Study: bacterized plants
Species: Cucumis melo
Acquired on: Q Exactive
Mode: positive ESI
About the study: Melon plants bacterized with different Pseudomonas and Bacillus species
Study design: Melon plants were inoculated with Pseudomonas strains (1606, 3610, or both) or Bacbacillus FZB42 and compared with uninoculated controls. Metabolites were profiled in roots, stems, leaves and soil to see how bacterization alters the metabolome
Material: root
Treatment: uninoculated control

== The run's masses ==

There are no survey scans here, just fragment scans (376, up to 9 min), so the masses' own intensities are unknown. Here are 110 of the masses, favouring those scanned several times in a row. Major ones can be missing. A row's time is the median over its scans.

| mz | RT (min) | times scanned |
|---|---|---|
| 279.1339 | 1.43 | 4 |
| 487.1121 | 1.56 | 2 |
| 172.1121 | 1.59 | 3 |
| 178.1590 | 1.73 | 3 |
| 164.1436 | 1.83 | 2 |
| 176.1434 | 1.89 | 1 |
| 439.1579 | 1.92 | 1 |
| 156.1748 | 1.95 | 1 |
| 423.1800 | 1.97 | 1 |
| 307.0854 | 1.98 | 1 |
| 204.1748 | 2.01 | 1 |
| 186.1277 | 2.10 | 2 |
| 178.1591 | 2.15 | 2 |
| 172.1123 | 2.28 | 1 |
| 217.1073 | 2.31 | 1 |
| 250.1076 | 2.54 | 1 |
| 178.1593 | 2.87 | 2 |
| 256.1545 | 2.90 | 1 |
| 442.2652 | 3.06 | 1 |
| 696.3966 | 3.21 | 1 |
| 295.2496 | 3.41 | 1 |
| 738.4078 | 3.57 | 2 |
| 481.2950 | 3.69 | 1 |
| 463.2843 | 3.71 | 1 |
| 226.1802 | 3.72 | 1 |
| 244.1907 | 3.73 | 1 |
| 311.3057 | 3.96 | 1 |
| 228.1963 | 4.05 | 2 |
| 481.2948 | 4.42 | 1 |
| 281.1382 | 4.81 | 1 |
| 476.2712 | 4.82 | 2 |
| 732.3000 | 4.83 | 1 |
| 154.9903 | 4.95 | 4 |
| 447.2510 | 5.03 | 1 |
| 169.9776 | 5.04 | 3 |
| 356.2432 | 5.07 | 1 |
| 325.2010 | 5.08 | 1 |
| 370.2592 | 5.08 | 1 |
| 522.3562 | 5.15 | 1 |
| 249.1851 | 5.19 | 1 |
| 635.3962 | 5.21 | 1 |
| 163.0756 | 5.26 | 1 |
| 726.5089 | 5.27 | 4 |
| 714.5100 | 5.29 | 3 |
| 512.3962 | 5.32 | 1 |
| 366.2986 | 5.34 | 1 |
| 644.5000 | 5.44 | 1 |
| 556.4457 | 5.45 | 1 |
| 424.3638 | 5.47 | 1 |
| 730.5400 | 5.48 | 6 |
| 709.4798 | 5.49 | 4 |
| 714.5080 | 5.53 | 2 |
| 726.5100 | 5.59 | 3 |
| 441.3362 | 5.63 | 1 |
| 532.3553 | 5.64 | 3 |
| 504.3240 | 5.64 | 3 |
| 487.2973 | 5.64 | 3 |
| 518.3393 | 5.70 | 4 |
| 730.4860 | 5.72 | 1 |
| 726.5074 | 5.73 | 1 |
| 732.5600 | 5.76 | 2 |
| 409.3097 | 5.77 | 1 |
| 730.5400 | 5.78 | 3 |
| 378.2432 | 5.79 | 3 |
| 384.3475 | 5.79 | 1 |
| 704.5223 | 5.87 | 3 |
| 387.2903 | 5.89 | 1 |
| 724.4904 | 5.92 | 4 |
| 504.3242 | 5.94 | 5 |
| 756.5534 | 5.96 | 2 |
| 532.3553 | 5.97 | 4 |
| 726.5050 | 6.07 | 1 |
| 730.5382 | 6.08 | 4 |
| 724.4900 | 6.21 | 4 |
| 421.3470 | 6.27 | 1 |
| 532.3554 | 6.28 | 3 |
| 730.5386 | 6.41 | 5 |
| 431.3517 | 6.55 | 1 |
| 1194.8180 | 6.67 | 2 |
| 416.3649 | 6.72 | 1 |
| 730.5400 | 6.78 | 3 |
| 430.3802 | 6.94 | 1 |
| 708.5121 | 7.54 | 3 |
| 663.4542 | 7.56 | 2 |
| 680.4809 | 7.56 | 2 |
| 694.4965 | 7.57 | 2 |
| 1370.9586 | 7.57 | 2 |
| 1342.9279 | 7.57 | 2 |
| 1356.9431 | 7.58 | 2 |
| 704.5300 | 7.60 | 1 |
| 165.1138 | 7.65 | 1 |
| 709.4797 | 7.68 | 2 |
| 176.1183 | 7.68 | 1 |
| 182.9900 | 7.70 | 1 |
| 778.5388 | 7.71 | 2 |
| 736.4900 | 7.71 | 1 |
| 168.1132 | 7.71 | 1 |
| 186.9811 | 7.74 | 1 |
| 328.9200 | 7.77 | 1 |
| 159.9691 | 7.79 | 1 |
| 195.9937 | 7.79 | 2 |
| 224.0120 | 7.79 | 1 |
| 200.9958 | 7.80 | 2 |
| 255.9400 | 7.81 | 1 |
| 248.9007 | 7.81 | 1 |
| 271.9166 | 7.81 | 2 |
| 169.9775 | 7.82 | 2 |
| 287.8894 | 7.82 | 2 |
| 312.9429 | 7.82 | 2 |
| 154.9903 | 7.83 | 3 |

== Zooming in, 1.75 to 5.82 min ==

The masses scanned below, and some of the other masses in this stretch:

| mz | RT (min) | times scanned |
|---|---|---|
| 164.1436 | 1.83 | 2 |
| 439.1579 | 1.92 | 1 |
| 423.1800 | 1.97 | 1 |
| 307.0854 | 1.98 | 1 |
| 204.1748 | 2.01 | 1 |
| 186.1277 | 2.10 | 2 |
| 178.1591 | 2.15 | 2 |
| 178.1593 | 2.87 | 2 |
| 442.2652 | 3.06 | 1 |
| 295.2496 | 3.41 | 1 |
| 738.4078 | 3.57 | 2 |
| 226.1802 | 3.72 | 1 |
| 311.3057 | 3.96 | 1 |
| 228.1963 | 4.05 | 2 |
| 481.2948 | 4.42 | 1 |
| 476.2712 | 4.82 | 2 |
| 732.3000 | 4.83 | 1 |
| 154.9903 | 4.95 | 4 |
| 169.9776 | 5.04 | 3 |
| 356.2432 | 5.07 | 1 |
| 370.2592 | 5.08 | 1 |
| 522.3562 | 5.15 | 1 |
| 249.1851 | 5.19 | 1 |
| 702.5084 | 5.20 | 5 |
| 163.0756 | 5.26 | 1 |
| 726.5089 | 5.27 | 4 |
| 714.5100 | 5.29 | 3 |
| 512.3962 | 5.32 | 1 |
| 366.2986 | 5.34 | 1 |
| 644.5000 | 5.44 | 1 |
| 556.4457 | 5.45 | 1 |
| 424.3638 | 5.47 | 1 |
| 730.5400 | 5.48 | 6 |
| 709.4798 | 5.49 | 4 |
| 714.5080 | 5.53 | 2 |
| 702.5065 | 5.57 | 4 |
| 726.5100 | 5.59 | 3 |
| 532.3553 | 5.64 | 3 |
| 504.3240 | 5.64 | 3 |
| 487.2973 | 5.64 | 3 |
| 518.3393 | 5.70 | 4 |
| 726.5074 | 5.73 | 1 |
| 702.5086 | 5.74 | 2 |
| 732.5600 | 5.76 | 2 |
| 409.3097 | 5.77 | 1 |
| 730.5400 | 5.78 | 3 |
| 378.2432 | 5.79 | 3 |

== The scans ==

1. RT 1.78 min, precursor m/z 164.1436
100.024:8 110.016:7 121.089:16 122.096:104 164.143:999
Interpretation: C11H18N+; most likely C11H17N as [M+H]+. No structure assigned. (p = 0.92).
Structure candidates for C11H17N [M+H]+, most likely first: 2,3-dimethyl-N-propan-2-ylaniline, Cc1cccc(NC(C)C)c1C: 24%; N-ethyl-N-propan-2-ylaniline, CCN(c1ccccc1)C(C)C: 3%; something else: 73%
Peak assignments: m/z 121.089 C8H11N+•; m/z 122.096 C8H12N+; m/z 164.143 precursor

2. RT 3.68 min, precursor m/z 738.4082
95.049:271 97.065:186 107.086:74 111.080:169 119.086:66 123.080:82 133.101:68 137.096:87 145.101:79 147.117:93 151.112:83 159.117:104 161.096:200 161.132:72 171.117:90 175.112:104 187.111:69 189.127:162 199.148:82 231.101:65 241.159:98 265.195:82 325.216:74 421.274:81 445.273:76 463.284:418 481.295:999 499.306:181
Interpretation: [M+NH4]+, C38H56O13, CC(=O)OC(C)(C)C=CC(=O)C(C)(O)C1C(O)CC2(C)C3CC=C4C(CC(OC5OC(CO)C(O)C(O)C5O)C(=O)C4(C)C)C3(C)C(=O)CC12C, Cucurbitacin B 2-O-beta-D-glucoside [level 2] Regioisomers cannot be ruled out by MS2. Compound class: Lipids and lipid-like molecules > Steroids and steroid derivatives.
Peak assignments: m/z 95.049 C6H7O+; m/z 97.065 C6H9O+; m/z 107.086 C8H11+; m/z 111.080 C7H11O+; m/z 119.086 C9H11+; m/z 123.080 C8H11O+; m/z 133.101 C10H13+; m/z 137.096 C9H13O+; m/z 145.101 C11H13+; m/z 147.117 C11H15+; m/z 151.112 C10H15O+; m/z 159.117 C12H15+; m/z 161.096 C11H13O+; m/z 161.132 C12H17+; m/z 171.117 C13H15+; m/z 175.112 C12H15O+; m/z 187.111 C13H15O+; m/z 189.127 C13H17O+; m/z 199.148 C15H19+; m/z 231.101 C14H15O3+; m/z 241.159 C17H21O+; m/z 265.195 C20H25+; m/z 325.216 C22H29O2+; m/z 421.274 C28H37O3+; m/z 481.295 C30H41O5+

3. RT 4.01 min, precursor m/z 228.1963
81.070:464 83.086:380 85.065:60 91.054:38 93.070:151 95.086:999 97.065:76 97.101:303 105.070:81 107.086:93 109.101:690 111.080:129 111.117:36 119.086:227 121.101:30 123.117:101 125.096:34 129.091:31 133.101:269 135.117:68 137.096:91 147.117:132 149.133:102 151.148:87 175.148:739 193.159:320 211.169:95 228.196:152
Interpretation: The ion is C13H26NO2+. (p = 1.00). Class: Fatty Acyls.
Peak assignments: m/z 81.070 C6H9+; m/z 83.086 C6H11+; m/z 85.065 C5H9O+; m/z 93.070 C7H9+; m/z 95.086 C7H11+; m/z 97.065 C6H9O+; m/z 97.101 C7H13+; m/z 105.070 C8H9+; m/z 107.086 C8H11+; m/z 109.101 C8H13+; m/z 111.080 C7H11O+; m/z 119.086 C9H11+; m/z 123.117 C9H15+; m/z 133.101 C10H13+; m/z 135.117 C10H15+; m/z 147.117 C11H15+; m/z 149.133 C11H17+; m/z 151.148 C11H19+; m/z 175.148 C13H19+; m/z 193.159 C13H21O+; m/z 211.169 C13H23O2+; m/z 228.196 precursor

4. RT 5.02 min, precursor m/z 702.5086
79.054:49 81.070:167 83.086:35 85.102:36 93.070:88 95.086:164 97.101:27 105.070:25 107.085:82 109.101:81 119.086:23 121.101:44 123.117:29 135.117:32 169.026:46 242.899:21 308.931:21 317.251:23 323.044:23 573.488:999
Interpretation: The ion is C38H73NO8P+. (p = 0.99). Class: Glycerophospholipids.
Peak assignments: m/z 79.054 C6H7+; m/z 81.070 C6H9+; m/z 93.070 C7H9+; m/z 95.086 C7H11+; m/z 107.085 C8H11+; m/z 109.101 C8H13+; m/z 121.101 C9H13+; m/z 169.026 C4H10O5P+; m/z 573.488 C37H65O4+

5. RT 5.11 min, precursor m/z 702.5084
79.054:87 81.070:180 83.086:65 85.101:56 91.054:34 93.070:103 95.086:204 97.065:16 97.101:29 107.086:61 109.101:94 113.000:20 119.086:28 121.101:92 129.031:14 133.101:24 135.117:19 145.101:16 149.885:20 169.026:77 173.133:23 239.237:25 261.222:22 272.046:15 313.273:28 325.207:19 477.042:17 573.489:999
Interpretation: The ion is C38H73NO8P+. (p = 0.99). Class: Glycerophospholipids.
Peak assignments: m/z 79.054 C6H7+; m/z 81.070 C6H9+; m/z 83.086 C6H11+; m/z 85.101 C6H13+; m/z 93.070 C7H9+; m/z 95.086 C7H11+; m/z 107.086 C8H11+; m/z 109.101 C8H13+; m/z 121.101 C9H13+; m/z 169.026 C4H10O5P+; m/z 573.489 C37H65O4+

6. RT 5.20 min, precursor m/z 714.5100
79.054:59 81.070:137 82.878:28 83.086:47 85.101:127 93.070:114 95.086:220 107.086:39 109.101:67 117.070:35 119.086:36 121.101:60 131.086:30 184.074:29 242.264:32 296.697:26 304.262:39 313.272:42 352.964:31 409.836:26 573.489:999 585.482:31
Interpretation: phosphatidylethanolamine; PE 34:3; C39H72NO8P; [M+H]+.
Peak assignments: m/z 79.054 C6H7+; m/z 81.070 C6H9+; m/z 83.086 C6H11+; m/z 85.101 C6H13+; m/z 93.070 C7H9+; m/z 95.086 C7H11+; m/z 109.101 C8H13+; m/z 121.101 C9H13+; m/z 573.489 C37H65O4+

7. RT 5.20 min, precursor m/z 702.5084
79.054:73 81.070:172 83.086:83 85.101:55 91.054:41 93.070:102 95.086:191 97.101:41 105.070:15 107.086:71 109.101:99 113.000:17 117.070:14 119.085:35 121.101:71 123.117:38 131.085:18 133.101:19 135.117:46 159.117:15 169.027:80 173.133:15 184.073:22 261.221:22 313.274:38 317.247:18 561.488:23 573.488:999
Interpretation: The ion is C38H73NO8P+. (p = 0.99). Class: Glycerophospholipids.
Peak assignments: m/z 79.054 C6H7+; m/z 81.070 C6H9+; m/z 83.086 C6H11+; m/z 85.101 C6H13+; m/z 91.054 C7H7+; m/z 93.070 C7H9+; m/z 95.086 C7H11+; m/z 97.101 C7H13+; m/z 107.086 C8H11+; m/z 109.101 C8H13+; m/z 121.101 C9H13+; m/z 135.117 C10H15+; m/z 169.027 C4H10O5P+; m/z 573.488 C37H65O4+

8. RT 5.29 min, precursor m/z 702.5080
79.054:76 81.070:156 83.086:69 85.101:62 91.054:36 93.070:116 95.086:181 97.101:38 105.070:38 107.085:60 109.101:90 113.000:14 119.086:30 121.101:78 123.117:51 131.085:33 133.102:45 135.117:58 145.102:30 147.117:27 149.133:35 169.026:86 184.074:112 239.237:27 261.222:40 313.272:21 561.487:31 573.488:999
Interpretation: The ion is C38H73NO8P+. (p = 0.99). Class: Glycerophospholipids.
Peak assignments: m/z 79.054 C6H7+; m/z 81.070 C6H9+; m/z 83.086 C6H11+; m/z 85.101 C6H13+; m/z 93.070 C7H9+; m/z 95.086 C7H11+; m/z 107.085 C8H11+; m/z 109.101 C8H13+; m/z 121.101 C9H13+; m/z 123.117 C9H15+; m/z 133.102 C10H13+; m/z 135.117 C10H15+; m/z 169.026 C4H10O5P+; m/z 184.074 C5H15NO4P+; m/z 573.488 C37H65O4+

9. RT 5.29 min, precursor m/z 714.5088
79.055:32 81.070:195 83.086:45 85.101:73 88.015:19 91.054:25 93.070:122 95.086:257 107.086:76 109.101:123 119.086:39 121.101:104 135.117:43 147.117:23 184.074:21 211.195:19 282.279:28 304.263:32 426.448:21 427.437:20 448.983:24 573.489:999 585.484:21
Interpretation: [M+H]+ of PE 34:3, C39H72NO8P (rule-based lipid annotation).
Peak assignments: m/z 81.070 C6H9+; m/z 83.086 C6H11+; m/z 85.101 C6H13+; m/z 93.070 C7H9+; m/z 95.086 C7H11+; m/z 107.086 C8H11+; m/z 109.101 C8H13+; m/z 121.101 C9H13+; m/z 135.117 C10H15+; m/z 573.489 C37H65O4+

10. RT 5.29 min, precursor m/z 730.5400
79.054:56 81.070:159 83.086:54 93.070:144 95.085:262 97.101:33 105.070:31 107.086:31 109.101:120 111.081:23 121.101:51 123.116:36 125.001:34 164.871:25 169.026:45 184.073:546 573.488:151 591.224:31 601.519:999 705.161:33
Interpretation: The ion is C40H77NO8P+. (p = 0.95). Class: Glycerophospholipids.
Peak assignments: m/z 79.054 C6H7+; m/z 81.070 C6H9+; m/z 83.086 C6H11+; m/z 93.070 C7H9+; m/z 95.085 C7H11+; m/z 109.101 C8H13+; m/z 121.101 C9H13+; m/z 169.026 C4H10O5P+; m/z 184.073 C5H15NO4P+; m/z 573.488 C37H65O4+; m/z 601.519 C39H69O4+

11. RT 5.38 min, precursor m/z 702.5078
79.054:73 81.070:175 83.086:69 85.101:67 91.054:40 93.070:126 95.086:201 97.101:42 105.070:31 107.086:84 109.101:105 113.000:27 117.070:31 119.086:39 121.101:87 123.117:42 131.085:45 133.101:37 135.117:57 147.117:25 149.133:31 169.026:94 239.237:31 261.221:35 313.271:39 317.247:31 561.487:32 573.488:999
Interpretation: The ion is C38H73NO8P+. (p = 0.99). Class: Glycerophospholipids.
Peak assignments: m/z 79.054 C6H7+; m/z 81.070 C6H9+; m/z 83.086 C6H11+; m/z 85.101 C6H13+; m/z 93.070 C7H9+; m/z 95.086 C7H11+; m/z 97.101 C7H13+; m/z 107.086 C8H11+; m/z 109.101 C8H13+; m/z 121.101 C9H13+; m/z 123.117 C9H15+; m/z 131.085 C10H11+; m/z 135.117 C10H15+; m/z 169.026 C4H10O5P+; m/z 573.488 C37H65O4+

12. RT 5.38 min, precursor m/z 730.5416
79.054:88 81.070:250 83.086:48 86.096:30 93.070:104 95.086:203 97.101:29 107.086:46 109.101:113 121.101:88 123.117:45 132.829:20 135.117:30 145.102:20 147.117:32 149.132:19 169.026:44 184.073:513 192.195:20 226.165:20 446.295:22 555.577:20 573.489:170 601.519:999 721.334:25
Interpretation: PC 32:2, C40H76NO8P, [M+H]+; phosphatidylcholine by its class-specific fragments.
Peak assignments: m/z 79.054 C6H7+; m/z 81.070 C6H9+; m/z 83.086 C6H11+; m/z 93.070 C7H9+; m/z 95.086 C7H11+; m/z 107.086 C8H11+; m/z 109.101 C8H13+; m/z 121.101 C9H13+; m/z 123.117 C9H15+; m/z 169.026 C4H10O5P+; m/z 184.073 C5H15NO4P+; m/z 573.489 C37H65O4+; m/z 601.519 C39H69O4+

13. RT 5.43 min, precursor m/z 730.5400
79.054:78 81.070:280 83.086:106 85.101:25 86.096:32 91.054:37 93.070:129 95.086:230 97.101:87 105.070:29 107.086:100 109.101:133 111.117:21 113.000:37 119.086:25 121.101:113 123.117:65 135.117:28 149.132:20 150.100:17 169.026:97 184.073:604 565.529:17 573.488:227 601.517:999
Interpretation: Lipid: PC 32:2 (C40H76NO8P, [M+H]+).
Peak assignments: m/z 79.054 C6H7+; m/z 81.070 C6H9+; m/z 83.086 C6H11+; m/z 93.070 C7H9+; m/z 95.086 C7H11+; m/z 97.101 C7H13+; m/z 107.086 C8H11+; m/z 109.101 C8H13+; m/z 121.101 C9H13+; m/z 123.117 C9H15+; m/z 169.026 C4H10O5P+; m/z 184.073 C5H15NO4P+; m/z 573.488 C37H65O4+; m/z 601.517 C39H69O4+

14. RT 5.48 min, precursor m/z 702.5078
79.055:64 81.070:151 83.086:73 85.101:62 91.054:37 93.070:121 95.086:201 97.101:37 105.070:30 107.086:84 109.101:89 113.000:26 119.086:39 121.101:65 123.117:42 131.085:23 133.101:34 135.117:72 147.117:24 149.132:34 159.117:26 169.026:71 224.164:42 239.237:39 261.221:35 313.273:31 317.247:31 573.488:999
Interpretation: The ion is C38H73NO8P+. (p = 0.99). Class: Glycerophospholipids.
Peak assignments: m/z 79.055 C6H7+; m/z 81.070 C6H9+; m/z 83.086 C6H11+; m/z 85.101 C6H13+; m/z 93.070 C7H9+; m/z 95.086 C7H11+; m/z 107.086 C8H11+; m/z 109.101 C8H13+; m/z 121.101 C9H13+; m/z 123.117 C9H15+; m/z 135.117 C10H15+; m/z 169.026 C4H10O5P+; m/z 224.164 C13H22NO2+; m/z 573.488 C37H65O4+

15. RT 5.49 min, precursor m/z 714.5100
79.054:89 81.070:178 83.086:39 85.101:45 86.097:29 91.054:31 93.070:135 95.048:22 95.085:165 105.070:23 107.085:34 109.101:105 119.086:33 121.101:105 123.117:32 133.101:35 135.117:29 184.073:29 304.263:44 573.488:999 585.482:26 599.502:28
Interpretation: Fragments are those of a phosphatidylethanolamine. Mass fits PE 34:3, C39H72NO8P, as [M+H]+. Only the total of carbons and double bonds is known.
Peak assignments: m/z 79.054 C6H7+; m/z 81.070 C6H9+; m/z 85.101 C6H13+; m/z 93.070 C7H9+; m/z 95.085 C7H11+; m/z 109.101 C8H13+; m/z 121.101 C9H13+; m/z 304.263 C20H34NO+; m/z 573.488 C37H65O4+

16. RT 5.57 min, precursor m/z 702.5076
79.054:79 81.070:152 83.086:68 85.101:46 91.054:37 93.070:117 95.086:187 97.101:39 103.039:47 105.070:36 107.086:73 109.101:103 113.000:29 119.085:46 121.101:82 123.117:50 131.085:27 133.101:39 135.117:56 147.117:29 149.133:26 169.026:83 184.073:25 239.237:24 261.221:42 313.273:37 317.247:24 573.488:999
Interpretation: The ion is C38H73NO8P+. (p = 0.99). Class: Glycerophospholipids.
Peak assignments: m/z 79.054 C6H7+; m/z 81.070 C6H9+; m/z 83.086 C6H11+; m/z 85.101 C6H13+; m/z 93.070 C7H9+; m/z 95.086 C7H11+; m/z 103.039 C4H7O3+; m/z 107.086 C8H11+; m/z 109.101 C8H13+; m/z 119.085 C9H11+; m/z 121.101 C9H13+; m/z 123.117 C9H15+; m/z 135.117 C10H15+; m/z 169.026 C4H10O5P+; m/z 261.221 C18H29O+; m/z 573.488 C37H65O4+

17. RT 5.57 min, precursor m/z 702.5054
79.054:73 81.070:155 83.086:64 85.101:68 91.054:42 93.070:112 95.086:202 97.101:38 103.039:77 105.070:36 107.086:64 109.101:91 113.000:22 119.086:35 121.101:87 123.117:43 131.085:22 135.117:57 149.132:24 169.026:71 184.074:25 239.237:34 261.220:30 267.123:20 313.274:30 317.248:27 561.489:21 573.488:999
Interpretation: The ion is C38H73NO8P+. (p = 0.99). Class: Glycerophospholipids.
Peak assignments: m/z 79.054 C6H7+; m/z 81.070 C6H9+; m/z 83.086 C6H11+; m/z 85.101 C6H13+; m/z 91.054 C7H7+; m/z 93.070 C7H9+; m/z 95.086 C7H11+; m/z 103.039 C4H7O3+; m/z 107.086 C8H11+; m/z 109.101 C8H13+; m/z 121.101 C9H13+; m/z 123.117 C9H15+; m/z 135.117 C10H15+; m/z 169.026 C4H10O5P+; m/z 573.488 C37H65O4+

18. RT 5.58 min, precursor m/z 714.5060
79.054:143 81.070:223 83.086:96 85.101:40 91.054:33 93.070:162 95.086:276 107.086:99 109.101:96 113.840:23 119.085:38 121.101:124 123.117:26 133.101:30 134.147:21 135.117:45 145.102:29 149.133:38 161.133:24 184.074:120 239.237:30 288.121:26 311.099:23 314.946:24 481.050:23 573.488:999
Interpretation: The ion is C39H73NO8P+. (p = 1.00). Class: Glycerophospholipids.
Peak assignments: m/z 79.054 C6H7+; m/z 81.070 C6H9+; m/z 83.086 C6H11+; m/z 93.070 C7H9+; m/z 95.086 C7H11+; m/z 107.086 C8H11+; m/z 109.101 C8H13+; m/z 121.101 C9H13+; m/z 135.117 C10H15+; m/z 184.074 C5H15NO4P+; m/z 573.488 C37H65O4+

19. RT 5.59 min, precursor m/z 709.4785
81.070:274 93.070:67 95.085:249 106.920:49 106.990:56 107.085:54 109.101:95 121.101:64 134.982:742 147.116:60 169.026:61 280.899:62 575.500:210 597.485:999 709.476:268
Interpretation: C38H71NaO8P+; most likely C38H71O8P as [M+Na]+. No structure assigned. (p = 0.97). Class: Glycerophospholipids.
Peak assignments: m/z 81.070 C6H9+; m/z 93.070 C7H9+; m/z 95.085 C7H11+; m/z 107.085 C8H11+; m/z 109.101 C8H13+; m/z 121.101 C9H13+; m/z 134.982 CH5NaO4P+; m/z 147.116 C11H15+; m/z 575.500 C35H68NaO4+; m/z 709.476 precursor

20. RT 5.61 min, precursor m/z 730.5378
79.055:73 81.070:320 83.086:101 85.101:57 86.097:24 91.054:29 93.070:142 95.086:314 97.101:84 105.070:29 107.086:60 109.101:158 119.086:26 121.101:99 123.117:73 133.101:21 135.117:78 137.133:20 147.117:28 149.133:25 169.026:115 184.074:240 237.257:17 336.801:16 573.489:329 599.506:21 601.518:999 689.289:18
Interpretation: Tentative composition C40H77NO8P+. (p = 0.55).
Peak assignments: m/z 79.055 C6H7+; m/z 81.070 C6H9+; m/z 83.086 C6H11+; m/z 85.101 C6H13+; m/z 93.070 C7H9+; m/z 95.086 C7H11+; m/z 97.101 C7H13+; m/z 107.086 C8H11+; m/z 109.101 C8H13+; m/z 121.101 C9H13+; m/z 123.117 C9H15+; m/z 135.117 C10H15+; m/z 169.026 C4H10O5P+; m/z 184.074 C5H15NO4P+; m/z 573.489 C37H65O4+; m/z 601.518 C39H69O4+

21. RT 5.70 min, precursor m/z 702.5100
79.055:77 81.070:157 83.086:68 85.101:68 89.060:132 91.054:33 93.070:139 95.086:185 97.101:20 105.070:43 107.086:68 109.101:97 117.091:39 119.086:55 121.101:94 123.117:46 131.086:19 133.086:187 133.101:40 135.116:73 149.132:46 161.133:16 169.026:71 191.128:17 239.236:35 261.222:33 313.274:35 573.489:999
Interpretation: The ion is C38H73NO8P+. (p = 0.99). Class: Glycerophospholipids.
Peak assignments: m/z 79.055 C6H7+; m/z 81.070 C6H9+; m/z 83.086 C6H11+; m/z 85.101 C6H13+; m/z 93.070 C7H9+; m/z 95.086 C7H11+; m/z 105.070 C8H9+; m/z 107.086 C8H11+; m/z 109.101 C8H13+; m/z 119.086 C9H11+; m/z 121.101 C9H13+; m/z 123.117 C9H15+; m/z 135.116 C10H15+; m/z 149.132 C11H17+; m/z 169.026 C4H10O5P+; m/z 573.489 C37H65O4+

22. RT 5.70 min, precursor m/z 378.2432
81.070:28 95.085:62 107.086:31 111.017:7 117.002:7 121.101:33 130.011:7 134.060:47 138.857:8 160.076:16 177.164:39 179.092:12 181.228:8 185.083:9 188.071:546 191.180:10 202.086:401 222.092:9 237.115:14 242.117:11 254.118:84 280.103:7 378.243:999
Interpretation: The ion is C25H32NO2+. (p = 0.99).
Peak assignments: m/z 81.070 C6H9+; m/z 95.085 C7H11+; m/z 107.086 C8H11+; m/z 121.101 C9H13+; m/z 134.060 C8H8NO+; m/z 177.164 C13H21+; m/z 188.071 C11H10NO2+; m/z 202.086 C12H12NO2+; m/z 254.118 C16H16NO2+; m/z 378.243 precursor

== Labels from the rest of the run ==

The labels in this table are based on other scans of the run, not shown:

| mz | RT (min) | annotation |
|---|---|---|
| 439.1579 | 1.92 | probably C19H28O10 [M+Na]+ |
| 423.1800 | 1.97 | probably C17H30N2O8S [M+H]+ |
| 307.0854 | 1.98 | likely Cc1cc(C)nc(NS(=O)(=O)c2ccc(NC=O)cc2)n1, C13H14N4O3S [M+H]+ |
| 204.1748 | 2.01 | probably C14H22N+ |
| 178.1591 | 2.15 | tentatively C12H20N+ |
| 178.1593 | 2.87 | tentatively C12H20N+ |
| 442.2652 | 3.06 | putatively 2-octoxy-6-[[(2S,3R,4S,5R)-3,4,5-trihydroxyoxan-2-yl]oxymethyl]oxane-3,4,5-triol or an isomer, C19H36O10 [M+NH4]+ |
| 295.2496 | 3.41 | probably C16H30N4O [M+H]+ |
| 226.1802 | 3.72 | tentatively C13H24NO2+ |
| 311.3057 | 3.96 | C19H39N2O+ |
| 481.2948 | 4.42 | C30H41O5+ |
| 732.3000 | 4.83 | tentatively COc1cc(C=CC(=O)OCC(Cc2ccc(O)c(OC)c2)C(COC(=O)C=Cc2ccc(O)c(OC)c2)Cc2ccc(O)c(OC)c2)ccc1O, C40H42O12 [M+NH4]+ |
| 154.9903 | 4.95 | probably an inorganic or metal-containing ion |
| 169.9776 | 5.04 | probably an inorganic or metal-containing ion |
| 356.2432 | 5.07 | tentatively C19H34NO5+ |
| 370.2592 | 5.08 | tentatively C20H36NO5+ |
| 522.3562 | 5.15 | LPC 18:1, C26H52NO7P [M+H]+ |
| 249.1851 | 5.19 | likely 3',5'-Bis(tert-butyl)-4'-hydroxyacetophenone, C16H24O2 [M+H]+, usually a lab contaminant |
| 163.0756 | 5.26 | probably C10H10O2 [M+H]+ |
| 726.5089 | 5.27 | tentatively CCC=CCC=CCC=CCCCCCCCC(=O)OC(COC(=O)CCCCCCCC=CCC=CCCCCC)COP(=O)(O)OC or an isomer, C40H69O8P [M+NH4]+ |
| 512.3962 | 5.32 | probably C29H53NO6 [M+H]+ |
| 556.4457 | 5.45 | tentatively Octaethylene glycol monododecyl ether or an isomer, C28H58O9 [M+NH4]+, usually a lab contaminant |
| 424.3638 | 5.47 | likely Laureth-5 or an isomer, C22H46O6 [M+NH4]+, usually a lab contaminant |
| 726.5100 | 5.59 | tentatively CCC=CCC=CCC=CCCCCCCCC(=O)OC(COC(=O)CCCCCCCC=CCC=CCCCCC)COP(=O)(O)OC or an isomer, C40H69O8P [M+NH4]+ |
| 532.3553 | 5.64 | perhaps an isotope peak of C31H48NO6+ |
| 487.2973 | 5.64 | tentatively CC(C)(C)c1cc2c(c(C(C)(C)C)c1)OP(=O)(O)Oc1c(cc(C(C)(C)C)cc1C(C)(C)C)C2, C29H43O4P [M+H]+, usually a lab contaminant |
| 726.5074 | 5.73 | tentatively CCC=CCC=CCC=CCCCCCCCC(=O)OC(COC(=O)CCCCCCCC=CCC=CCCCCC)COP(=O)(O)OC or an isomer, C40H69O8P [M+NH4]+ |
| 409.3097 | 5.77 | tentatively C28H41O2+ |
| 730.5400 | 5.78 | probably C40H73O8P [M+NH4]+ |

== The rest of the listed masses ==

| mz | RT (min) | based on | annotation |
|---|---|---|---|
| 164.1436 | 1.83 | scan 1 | probably C11H17N [M+H]+ |
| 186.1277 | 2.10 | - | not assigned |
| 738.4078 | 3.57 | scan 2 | putatively Cucurbitacin B 2-O-beta-D-glucoside or an isomer, C38H56O13 [M+NH4]+ |
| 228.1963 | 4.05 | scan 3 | C13H26NO2+ |
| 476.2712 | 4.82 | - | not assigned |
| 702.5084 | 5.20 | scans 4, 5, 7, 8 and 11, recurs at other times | C38H73NO8P+ (perhaps background, or a peak's tail) |
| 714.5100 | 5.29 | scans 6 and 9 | PE 34:3, C39H72NO8P [M+H]+ |
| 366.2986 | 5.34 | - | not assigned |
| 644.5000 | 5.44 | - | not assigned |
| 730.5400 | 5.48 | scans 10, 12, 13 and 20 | PC 32:2, C40H76NO8P [M+H]+ |
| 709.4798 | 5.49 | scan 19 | probably C38H71O8P [M+Na]+ |
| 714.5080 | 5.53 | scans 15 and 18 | PE 34:3, C39H72NO8P [M+H]+ |
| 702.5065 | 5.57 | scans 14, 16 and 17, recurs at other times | C38H73NO8P+ (perhaps background, or a peak's tail) |
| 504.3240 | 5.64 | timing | probably [M+NH4]+ of the molecule that gives 487.2973 (C29H43O4P), usually a lab contaminant |
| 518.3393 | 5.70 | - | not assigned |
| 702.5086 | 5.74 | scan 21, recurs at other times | C38H73NO8P+ (perhaps background, or a peak's tail) |
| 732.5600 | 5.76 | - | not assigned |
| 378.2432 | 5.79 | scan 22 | C25H32NO2+ |

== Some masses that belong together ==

- At 5.64 min, 2 masses probably come from one molecule, tentatively CC(C)(C)c1cc2c(c(C(C)(C)C)c1)OP(=O)(O)Oc1c(cc(C(C)(C)C)cc1C(C)(C)C)C2 (C29H43O4P), usually a lab contaminant: 487.2973 [M+H]+ and 504.3240 [M+NH4]+.